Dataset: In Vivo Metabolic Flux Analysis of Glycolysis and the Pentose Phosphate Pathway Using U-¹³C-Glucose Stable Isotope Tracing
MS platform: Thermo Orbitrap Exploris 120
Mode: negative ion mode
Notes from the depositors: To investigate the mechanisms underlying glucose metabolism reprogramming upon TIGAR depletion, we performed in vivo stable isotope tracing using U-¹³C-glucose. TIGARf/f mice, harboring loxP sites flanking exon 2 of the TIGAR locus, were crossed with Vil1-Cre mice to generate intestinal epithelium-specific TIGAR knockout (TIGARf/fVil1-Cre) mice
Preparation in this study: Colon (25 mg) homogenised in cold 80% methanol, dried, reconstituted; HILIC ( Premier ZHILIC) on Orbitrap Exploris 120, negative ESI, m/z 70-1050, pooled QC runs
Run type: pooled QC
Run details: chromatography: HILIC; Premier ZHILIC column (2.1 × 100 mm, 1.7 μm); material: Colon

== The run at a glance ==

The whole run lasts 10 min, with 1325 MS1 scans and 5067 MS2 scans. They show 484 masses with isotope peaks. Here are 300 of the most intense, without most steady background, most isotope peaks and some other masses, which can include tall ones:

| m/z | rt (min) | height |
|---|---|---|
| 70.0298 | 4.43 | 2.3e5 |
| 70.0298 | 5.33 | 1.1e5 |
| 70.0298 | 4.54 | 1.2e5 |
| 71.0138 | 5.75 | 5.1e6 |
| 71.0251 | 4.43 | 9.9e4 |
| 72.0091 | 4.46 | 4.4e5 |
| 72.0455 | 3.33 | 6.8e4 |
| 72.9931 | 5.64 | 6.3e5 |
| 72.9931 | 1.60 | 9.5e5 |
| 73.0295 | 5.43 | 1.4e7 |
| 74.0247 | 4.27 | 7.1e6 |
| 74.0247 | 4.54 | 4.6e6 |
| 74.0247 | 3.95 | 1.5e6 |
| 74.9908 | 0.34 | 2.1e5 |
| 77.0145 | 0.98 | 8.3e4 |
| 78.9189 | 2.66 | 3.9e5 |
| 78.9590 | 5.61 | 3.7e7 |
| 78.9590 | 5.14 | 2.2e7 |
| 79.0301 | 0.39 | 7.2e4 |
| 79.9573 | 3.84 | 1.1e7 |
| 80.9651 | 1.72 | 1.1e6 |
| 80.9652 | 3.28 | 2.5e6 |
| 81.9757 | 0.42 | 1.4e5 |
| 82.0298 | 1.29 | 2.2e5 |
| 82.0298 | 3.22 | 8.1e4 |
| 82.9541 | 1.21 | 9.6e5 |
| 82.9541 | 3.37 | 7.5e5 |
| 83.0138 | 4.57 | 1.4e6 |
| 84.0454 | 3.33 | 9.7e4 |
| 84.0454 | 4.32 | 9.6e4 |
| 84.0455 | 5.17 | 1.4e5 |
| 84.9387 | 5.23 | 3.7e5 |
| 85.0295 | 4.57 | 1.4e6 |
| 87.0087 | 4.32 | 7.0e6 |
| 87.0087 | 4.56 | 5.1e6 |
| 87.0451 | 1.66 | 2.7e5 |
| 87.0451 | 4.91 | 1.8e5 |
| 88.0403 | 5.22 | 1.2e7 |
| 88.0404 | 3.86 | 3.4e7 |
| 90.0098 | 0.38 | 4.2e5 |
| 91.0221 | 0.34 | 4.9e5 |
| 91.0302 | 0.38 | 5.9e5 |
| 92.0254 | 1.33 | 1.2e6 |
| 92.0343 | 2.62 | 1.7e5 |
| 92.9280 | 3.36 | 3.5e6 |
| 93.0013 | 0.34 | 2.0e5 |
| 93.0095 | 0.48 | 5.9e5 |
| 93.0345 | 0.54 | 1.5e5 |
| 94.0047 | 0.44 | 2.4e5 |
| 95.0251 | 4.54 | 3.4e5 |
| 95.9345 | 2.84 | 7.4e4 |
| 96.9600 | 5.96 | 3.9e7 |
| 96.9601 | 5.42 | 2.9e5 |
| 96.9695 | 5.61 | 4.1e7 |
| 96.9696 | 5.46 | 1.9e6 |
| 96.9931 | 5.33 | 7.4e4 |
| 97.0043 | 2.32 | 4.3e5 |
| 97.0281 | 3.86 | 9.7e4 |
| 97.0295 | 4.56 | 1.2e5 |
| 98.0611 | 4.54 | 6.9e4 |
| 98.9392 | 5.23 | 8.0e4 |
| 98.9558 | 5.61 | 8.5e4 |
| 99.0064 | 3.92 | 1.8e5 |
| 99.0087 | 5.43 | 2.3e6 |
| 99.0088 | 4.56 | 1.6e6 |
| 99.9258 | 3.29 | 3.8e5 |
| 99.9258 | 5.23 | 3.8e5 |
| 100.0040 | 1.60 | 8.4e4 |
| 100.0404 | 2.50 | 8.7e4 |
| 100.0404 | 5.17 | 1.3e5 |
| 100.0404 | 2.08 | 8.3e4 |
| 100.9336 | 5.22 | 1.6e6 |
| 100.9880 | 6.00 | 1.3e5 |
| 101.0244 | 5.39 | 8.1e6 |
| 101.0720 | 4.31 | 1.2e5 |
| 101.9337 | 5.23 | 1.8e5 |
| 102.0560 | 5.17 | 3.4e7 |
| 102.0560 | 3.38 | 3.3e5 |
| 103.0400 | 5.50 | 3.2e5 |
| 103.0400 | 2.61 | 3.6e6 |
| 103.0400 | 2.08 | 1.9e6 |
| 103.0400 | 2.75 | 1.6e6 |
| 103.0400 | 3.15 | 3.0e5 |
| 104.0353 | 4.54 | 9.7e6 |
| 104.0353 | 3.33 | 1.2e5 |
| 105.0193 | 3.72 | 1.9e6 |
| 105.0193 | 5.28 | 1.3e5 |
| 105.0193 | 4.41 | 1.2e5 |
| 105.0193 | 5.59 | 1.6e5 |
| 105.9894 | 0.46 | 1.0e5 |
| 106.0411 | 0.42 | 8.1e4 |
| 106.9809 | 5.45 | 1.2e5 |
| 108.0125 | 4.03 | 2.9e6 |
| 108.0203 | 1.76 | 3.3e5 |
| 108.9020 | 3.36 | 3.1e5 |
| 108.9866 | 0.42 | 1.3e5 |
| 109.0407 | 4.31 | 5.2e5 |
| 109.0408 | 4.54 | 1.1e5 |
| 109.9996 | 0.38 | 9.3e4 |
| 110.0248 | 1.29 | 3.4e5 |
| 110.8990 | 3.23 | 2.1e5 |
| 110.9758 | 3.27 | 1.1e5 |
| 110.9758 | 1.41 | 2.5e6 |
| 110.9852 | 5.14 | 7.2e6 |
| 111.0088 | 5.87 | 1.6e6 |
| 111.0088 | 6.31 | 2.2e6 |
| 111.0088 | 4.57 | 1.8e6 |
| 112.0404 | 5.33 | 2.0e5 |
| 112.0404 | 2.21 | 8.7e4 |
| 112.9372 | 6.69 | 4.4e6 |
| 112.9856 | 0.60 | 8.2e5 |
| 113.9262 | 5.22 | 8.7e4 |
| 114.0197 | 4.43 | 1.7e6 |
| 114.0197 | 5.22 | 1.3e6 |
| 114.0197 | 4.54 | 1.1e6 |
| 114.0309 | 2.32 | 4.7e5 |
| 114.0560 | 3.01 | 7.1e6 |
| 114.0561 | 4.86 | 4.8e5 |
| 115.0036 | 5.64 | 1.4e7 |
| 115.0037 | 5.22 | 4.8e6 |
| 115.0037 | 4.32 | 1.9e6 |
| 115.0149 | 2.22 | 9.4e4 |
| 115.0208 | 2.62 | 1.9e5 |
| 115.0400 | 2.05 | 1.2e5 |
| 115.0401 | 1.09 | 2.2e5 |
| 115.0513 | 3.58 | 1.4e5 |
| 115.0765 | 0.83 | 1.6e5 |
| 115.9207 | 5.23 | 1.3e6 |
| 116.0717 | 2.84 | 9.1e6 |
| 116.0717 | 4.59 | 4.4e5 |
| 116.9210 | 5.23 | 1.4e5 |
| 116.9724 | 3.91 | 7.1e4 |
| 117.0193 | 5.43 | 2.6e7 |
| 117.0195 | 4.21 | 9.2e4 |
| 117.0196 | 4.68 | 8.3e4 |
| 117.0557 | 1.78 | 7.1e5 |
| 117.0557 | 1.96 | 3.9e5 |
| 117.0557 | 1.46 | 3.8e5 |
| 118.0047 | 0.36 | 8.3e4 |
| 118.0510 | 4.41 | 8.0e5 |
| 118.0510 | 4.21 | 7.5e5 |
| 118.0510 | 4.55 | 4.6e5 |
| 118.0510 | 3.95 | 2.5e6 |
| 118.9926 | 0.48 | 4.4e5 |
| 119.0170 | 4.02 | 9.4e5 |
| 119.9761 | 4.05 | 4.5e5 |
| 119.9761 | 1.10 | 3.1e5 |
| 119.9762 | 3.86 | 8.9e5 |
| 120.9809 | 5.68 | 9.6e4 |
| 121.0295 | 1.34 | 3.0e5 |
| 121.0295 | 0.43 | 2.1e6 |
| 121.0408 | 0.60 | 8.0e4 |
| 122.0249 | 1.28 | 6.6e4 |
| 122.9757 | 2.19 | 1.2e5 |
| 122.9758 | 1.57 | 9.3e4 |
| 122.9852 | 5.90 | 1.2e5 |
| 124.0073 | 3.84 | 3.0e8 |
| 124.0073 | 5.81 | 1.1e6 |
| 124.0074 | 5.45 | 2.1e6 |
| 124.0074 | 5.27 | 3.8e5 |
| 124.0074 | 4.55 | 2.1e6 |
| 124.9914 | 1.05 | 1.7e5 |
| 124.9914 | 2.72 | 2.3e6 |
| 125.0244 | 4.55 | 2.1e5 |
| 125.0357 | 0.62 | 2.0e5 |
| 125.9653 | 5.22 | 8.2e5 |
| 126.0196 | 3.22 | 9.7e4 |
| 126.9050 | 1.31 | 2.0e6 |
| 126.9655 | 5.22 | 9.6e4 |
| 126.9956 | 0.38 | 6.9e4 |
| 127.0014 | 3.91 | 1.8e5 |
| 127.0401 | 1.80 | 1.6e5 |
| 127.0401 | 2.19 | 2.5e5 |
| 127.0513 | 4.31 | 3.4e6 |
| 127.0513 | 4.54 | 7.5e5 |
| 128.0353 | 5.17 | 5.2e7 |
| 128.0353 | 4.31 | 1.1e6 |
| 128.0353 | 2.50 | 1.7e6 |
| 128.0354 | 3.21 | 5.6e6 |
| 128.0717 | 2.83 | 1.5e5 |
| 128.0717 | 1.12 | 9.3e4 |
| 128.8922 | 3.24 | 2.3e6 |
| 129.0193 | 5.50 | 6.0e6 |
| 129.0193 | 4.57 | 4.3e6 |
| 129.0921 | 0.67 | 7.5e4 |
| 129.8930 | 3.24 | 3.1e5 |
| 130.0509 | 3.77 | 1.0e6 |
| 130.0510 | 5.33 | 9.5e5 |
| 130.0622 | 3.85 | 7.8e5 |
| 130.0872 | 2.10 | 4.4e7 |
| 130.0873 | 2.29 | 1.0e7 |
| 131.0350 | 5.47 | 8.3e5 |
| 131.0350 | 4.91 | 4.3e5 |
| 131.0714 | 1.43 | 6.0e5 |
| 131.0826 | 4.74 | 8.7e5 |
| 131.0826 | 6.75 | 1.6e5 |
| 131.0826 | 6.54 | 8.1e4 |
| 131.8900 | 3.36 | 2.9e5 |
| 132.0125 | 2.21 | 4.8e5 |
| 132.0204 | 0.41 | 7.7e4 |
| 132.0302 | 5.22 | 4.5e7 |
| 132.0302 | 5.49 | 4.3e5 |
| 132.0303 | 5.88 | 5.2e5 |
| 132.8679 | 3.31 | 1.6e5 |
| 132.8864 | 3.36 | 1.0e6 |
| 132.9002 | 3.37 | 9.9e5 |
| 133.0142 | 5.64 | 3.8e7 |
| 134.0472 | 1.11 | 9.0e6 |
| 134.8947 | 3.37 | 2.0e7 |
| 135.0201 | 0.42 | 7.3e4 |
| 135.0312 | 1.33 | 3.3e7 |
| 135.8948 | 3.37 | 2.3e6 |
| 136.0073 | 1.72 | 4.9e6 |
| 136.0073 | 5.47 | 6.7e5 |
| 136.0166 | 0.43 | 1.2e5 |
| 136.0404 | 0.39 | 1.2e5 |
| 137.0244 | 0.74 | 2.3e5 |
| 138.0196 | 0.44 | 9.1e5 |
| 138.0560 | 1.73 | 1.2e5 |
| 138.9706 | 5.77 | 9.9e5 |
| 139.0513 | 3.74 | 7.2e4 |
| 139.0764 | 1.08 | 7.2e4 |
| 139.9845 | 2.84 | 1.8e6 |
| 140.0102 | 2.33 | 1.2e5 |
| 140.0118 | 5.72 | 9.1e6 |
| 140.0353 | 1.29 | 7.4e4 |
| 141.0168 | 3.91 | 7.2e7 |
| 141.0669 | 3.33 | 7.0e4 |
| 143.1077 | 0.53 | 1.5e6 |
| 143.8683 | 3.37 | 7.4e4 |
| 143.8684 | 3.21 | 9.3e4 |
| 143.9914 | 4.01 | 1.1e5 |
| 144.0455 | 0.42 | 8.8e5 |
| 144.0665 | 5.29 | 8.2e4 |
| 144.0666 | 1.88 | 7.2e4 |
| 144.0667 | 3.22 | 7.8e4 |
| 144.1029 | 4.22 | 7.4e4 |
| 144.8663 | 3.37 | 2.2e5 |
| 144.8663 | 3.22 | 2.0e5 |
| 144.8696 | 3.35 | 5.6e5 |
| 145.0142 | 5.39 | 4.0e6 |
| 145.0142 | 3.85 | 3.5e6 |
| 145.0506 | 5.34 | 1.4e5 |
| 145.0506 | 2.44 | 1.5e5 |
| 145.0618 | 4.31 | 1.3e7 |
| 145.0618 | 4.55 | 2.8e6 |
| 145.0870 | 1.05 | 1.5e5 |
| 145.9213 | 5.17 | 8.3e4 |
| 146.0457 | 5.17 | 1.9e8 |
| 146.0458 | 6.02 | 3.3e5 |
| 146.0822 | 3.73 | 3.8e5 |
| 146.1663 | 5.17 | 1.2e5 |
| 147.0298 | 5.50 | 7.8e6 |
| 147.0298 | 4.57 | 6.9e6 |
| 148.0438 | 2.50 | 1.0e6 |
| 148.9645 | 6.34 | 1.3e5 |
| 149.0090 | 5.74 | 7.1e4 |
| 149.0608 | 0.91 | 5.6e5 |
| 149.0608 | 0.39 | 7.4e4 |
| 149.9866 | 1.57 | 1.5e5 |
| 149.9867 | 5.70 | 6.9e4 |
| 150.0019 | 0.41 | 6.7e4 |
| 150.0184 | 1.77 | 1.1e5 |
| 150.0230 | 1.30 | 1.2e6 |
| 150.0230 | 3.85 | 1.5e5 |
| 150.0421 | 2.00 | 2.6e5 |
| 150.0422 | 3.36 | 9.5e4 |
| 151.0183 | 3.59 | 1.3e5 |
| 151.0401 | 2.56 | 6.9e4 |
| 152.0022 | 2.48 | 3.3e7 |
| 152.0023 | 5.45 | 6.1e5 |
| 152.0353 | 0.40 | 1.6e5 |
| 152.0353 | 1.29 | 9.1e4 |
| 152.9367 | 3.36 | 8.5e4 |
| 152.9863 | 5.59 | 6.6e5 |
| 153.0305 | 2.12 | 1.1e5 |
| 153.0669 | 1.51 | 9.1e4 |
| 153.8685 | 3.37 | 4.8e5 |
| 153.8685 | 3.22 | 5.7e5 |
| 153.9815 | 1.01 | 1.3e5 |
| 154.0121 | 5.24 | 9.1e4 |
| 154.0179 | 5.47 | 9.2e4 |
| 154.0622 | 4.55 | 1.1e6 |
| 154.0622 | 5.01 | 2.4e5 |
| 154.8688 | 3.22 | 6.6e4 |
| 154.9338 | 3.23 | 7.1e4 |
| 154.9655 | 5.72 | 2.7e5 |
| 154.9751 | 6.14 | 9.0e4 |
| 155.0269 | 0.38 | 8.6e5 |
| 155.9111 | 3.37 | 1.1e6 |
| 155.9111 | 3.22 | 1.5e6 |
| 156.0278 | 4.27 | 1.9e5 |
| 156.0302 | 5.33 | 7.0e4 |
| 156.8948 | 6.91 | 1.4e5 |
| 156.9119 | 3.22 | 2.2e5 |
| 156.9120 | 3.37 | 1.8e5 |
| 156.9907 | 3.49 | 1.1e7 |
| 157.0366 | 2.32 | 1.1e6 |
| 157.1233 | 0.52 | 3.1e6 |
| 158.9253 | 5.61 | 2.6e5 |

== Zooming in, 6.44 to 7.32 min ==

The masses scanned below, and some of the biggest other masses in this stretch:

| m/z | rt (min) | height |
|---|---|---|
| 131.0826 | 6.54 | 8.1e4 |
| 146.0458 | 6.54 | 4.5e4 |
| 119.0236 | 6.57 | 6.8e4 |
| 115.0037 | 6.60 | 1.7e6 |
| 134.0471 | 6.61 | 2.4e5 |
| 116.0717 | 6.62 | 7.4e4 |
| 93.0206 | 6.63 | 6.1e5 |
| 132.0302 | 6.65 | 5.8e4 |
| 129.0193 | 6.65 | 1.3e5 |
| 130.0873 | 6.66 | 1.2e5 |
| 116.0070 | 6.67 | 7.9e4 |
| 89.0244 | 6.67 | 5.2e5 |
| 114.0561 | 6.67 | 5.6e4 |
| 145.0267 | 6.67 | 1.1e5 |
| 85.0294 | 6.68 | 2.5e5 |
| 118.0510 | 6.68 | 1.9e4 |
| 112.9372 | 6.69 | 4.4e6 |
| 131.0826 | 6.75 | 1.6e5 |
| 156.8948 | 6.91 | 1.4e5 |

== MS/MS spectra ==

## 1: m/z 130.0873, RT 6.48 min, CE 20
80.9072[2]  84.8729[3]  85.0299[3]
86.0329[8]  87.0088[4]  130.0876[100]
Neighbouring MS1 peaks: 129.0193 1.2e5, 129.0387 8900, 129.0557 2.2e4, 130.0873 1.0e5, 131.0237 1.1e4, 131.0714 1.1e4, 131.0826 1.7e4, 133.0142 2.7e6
Ion formula C6H12NO2-; adduct and structure open.

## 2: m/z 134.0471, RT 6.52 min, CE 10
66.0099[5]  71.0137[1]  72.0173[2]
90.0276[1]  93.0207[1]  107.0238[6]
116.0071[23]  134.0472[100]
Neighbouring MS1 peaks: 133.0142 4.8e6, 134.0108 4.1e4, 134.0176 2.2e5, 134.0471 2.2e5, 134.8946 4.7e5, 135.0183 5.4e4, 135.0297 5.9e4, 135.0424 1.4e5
Ion formula C5H4N5-; adduct and structure open. The spectrum may be mixed.

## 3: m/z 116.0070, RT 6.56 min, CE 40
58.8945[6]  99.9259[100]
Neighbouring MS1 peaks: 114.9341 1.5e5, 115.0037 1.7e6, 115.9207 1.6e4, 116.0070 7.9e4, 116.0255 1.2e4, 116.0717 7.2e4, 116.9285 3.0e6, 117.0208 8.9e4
Ion formula C4H3O4-; adduct and structure open. What was isolated is the M+1 isotope of that ion. The spectrum may be mixed.

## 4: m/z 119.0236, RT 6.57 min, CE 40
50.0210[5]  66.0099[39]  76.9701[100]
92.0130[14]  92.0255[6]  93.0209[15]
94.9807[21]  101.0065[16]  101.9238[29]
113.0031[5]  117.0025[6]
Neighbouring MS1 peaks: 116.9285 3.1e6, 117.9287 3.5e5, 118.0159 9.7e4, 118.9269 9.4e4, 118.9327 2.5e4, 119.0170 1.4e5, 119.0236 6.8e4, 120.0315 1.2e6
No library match. Formula: undetermined. The spectrum may be mixed.

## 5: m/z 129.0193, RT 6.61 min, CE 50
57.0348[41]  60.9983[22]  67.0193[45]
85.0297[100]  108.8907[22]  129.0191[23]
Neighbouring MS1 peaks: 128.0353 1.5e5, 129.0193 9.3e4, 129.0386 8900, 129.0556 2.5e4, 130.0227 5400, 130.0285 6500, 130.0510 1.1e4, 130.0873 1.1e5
Ion formula C5H5O4-; adduct and structure open.
Peak assignments: m/z 57.0348 C3H5O- (C2O3 lost); m/z 67.0193 C4H3O- (CH2O3 lost); m/z 85.0297 C4H5O2- (CO2 lost); m/z 129.0191 C5H5O4- (precursor)

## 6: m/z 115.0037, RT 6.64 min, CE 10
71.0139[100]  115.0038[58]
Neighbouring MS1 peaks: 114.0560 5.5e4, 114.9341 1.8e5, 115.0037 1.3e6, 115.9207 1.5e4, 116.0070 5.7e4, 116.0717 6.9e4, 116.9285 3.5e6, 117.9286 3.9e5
Likely formula C4H4O4 ([M-H]-, ion C4H3O4-).
Peak assignments: m/z 71.0139 C3H3O2- (CO2 lost); m/z 115.0038 C4H3O4- (precursor)
Ranked candidates for C4H4O4 [M-H]-: Fumaric acid, O=C(O)C=CC(=O)O (41%); something else (59%)

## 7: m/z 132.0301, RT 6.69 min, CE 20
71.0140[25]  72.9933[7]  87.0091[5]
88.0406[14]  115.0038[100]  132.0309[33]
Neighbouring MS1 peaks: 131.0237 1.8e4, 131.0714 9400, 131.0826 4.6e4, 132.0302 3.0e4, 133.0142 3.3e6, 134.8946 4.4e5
Ion formula C4H6NO4-; adduct and structure open. Likely class: Carboxylic acids and derivatives.
Peak assignments: m/z 71.0140 C3H3O2- (CH3NO2 lost); m/z 72.9933 C2HO3- (C2H5NO lost); m/z 87.0091 C3H3O3- (CH3NO lost); m/z 88.0406 C3H6NO2- (CO2 lost); m/z 115.0038 C4H3O4- (NH3 lost); m/z 132.0309 C4H6NO4- (precursor)

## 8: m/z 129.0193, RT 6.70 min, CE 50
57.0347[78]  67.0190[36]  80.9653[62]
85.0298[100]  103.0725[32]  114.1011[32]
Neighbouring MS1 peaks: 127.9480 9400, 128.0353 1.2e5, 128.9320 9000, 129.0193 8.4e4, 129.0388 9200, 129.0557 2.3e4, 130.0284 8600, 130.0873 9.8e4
Ion formula C5H5O4-; adduct and structure open.
Peak assignments: m/z 57.0347 C3H5O- (C2O3 lost); m/z 67.0190 C4H3O- (CH2O3 lost); m/z 85.0298 C4H5O2- (CO2 lost)

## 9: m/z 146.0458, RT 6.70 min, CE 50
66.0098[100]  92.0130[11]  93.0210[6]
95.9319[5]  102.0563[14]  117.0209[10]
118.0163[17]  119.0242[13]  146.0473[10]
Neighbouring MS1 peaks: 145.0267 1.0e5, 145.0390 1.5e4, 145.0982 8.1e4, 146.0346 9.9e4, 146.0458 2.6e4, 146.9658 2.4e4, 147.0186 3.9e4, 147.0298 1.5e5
Ion formula C5H8NO4-; adduct and structure open. The spectrum may be mixed.

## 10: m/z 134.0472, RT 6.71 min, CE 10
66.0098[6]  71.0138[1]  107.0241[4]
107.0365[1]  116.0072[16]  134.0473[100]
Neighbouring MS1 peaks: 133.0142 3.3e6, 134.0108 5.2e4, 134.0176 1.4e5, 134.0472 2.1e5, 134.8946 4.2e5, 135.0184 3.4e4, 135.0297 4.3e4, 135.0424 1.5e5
Ion formula C5H4N5-; adduct and structure open. The spectrum may be mixed.

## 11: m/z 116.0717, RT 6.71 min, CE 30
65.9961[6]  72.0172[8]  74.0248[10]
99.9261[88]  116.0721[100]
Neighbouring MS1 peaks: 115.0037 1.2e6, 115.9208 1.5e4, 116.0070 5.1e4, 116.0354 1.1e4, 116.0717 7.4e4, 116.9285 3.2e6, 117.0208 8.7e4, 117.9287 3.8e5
Best ion formula, uncertain: C5H10NO2-. The spectrum may be mixed.

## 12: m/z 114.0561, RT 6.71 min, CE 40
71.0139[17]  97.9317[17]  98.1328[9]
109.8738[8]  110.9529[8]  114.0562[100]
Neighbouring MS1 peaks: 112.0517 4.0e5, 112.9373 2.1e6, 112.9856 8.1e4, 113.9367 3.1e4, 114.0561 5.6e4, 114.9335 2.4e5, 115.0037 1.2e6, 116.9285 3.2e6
Likely formula C5H9NO2 ([M-H]-, ion C5H8NO2-).

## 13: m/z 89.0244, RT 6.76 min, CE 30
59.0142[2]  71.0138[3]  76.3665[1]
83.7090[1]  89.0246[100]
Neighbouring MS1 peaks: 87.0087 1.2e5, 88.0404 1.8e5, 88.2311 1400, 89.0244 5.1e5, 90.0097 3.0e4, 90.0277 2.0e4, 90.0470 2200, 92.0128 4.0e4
Tentatively Glyceraldehyde, O=CC(O)CO or a related isomer (C3H6O3, [M-H]-).
Peak assignments: m/z 59.0142 C2H3O2- (CH2O lost); m/z 71.0138 C3H3O2- (H2O lost); m/z 89.0246 C3H5O3- (precursor)

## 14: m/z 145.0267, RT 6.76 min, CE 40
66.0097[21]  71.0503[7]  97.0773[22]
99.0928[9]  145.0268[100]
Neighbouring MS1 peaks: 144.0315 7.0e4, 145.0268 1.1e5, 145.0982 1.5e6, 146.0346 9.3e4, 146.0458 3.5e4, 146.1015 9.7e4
Ion formula C5HN6-; adduct and structure open. A better scan would help confirm this. The spectrum may be mixed.

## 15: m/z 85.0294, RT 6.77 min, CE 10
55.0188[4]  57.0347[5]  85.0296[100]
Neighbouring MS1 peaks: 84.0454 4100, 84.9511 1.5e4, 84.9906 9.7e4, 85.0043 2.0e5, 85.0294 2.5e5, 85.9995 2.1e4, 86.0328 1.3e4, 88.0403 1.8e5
Likely formula C4H6O2 ([M-H]-, ion C4H5O2-).
Peak assignments: m/z 55.0188 C3H3O- (CH2O lost); m/z 57.0347 C3H5O- (CO lost); m/z 85.0296 C4H5O2- (precursor)
Ranked candidates for C4H6O2 [M-H]-: Methacrylic acid, C=C(C)C(=O)O (33%); Crotonic acid, CC=CC(=O)O (14%); something else (53%)

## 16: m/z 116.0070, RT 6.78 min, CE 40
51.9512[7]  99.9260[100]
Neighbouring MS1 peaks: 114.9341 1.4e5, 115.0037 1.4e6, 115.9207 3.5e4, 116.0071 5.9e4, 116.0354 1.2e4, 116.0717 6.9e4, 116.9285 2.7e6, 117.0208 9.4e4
Ion formula C4H3O4-; adduct and structure open. What was isolated is the M+1 isotope of that ion. The spectrum may be mixed.

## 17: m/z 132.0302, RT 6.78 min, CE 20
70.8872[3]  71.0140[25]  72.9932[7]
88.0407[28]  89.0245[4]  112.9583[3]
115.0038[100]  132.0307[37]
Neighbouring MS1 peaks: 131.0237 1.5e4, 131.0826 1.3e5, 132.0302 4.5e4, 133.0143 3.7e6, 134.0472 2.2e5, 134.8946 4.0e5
Best structure, with high confidence: Aspartic acid, NC(CC(=O)O)C(=O)O (C4H7NO4, [M-H]-).
Peak assignments: m/z 71.0140 C3H3O2- (CH3NO2 lost); m/z 72.9932 C2HO3- (C2H5NO lost); m/z 88.0407 C3H6NO2- (CO2 lost); m/z 115.0038 C4H3O4- (NH3 lost); m/z 132.0307 C4H6NO4- (precursor)
Ranked candidates for C4H7NO4 [M-H]-: Aspartic acid, NC(CC(=O)O)C(=O)O (95%); something else (5%)

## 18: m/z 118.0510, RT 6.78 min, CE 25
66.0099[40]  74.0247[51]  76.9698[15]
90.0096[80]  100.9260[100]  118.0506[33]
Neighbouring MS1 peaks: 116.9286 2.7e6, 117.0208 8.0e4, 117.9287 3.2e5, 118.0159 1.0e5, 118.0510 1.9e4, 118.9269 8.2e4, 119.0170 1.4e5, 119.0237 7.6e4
Ion formula C4H8NO3-; adduct and structure open. The spectrum may be mixed.

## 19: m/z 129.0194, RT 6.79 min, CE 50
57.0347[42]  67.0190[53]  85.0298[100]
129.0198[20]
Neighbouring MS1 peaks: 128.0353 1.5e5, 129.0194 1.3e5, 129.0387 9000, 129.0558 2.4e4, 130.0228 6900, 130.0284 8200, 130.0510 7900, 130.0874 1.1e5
Ion formula C5H5O4-; adduct and structure open.
Peak assignments: m/z 57.0347 C3H5O- (C2O3 lost); m/z 67.0190 C4H3O- (CH2O3 lost); m/z 85.0298 C4H5O2- (CO2 lost); m/z 129.0198 C5H5O4- (precursor)

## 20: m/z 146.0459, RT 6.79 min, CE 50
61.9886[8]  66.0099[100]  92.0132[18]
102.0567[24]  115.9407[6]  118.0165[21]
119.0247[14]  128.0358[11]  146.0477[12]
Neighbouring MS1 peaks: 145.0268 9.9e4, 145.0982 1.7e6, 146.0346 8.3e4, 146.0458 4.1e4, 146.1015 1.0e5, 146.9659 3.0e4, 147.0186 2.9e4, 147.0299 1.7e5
Ion formula C5H8NO4-; adduct and structure open. The spectrum may be mixed.

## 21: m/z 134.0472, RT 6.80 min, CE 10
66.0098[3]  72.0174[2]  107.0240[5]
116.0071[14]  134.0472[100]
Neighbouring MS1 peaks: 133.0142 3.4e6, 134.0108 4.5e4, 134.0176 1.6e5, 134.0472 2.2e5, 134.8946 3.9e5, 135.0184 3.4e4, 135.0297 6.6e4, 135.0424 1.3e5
Ion formula C5H4N5-; adduct and structure open. The spectrum may be mixed.

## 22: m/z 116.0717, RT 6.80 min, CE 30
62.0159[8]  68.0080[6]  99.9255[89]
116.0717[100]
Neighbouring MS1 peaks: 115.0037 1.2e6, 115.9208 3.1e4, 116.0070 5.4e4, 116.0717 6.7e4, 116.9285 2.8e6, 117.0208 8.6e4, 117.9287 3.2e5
Ion formula C5H10NO2-; adduct and structure open. The spectrum may be mixed.

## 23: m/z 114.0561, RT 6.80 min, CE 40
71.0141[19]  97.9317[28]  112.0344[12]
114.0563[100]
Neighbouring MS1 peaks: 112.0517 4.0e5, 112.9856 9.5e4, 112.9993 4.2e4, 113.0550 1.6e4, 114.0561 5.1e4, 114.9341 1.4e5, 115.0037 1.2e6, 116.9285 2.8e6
Likely formula C5H9NO2 ([M-H]-, ion C5H8NO2-).

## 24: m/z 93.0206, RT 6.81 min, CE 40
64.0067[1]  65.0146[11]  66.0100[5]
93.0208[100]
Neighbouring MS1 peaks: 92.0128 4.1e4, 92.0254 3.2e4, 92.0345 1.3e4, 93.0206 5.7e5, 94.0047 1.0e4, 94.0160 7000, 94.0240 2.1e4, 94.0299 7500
Likely formula C3H2N4 ([M-H]-, ion C3HN4-).

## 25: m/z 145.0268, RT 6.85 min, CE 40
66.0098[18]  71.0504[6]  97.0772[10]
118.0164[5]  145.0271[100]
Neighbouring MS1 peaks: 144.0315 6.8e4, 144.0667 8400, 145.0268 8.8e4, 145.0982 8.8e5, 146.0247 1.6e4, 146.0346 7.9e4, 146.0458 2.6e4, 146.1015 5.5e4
Best ion formula, uncertain: C5HN6-. The spectrum may be mixed.

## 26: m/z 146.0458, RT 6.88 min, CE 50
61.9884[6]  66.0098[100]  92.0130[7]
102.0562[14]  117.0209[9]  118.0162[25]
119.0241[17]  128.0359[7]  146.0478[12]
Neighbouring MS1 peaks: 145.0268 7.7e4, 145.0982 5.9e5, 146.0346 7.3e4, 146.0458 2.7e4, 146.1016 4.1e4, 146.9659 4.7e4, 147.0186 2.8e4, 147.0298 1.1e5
Ion formula C5H8NO4-; adduct and structure open. The spectrum may be mixed.

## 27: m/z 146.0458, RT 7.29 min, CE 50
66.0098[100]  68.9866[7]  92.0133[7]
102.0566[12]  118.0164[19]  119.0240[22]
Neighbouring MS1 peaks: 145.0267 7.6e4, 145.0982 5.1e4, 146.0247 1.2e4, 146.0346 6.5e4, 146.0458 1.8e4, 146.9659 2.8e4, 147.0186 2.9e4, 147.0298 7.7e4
Ion formula C5H8NO4-; adduct and structure open. The spectrum may be mixed.

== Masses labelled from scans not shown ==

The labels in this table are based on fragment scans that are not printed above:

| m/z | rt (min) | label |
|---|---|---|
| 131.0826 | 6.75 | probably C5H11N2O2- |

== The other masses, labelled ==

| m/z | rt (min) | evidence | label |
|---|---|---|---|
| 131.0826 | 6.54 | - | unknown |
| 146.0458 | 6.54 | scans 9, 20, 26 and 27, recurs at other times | probably C5H8NO4- (the spectrum may be mixed) (perhaps background, or a peak's tail) |
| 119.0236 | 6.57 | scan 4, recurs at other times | unknown (perhaps background, or a peak's tail) |
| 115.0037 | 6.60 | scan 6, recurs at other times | probably C4H4O4 [M-H]- (perhaps background, or a peak's tail) |
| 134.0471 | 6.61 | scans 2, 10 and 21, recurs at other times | probably C5H4N5- (the spectrum may be mixed) (perhaps background, or a peak's tail) |
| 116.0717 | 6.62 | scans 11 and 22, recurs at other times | tentatively C5H10NO2- (the spectrum may be mixed) (perhaps background, or a peak's tail) |
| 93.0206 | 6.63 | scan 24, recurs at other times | probably C3H2N4 [M-H]- (perhaps background, or a peak's tail) |
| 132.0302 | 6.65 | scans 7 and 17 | Aspartic acid, C4H7NO4 [M-H]- |
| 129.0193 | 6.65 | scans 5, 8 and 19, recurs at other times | C5H5O4- (perhaps background, or a peak's tail) |
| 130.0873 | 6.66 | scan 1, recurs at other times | probably C6H12NO2- (perhaps background, or a peak's tail) |
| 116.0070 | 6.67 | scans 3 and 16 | perhaps an isotope peak of C4H3O4- |
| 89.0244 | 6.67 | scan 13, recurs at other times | tentatively Glyceraldehyde or an isomer, C3H6O3 [M-H]- (perhaps background, or a peak's tail) |
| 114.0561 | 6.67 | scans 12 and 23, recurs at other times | probably C5H9NO2 [M-H]- (perhaps background, or a peak's tail) |
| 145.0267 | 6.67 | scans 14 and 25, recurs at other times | probably C5HN6- (the spectrum may be mixed) (perhaps background, or a peak's tail) |
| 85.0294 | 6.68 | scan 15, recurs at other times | probably C4H6O2 [M-H]- (perhaps background, or a peak's tail) |
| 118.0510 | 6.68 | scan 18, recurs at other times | probably C4H8NO3- (the spectrum may be mixed) (perhaps background, or a peak's tail) |
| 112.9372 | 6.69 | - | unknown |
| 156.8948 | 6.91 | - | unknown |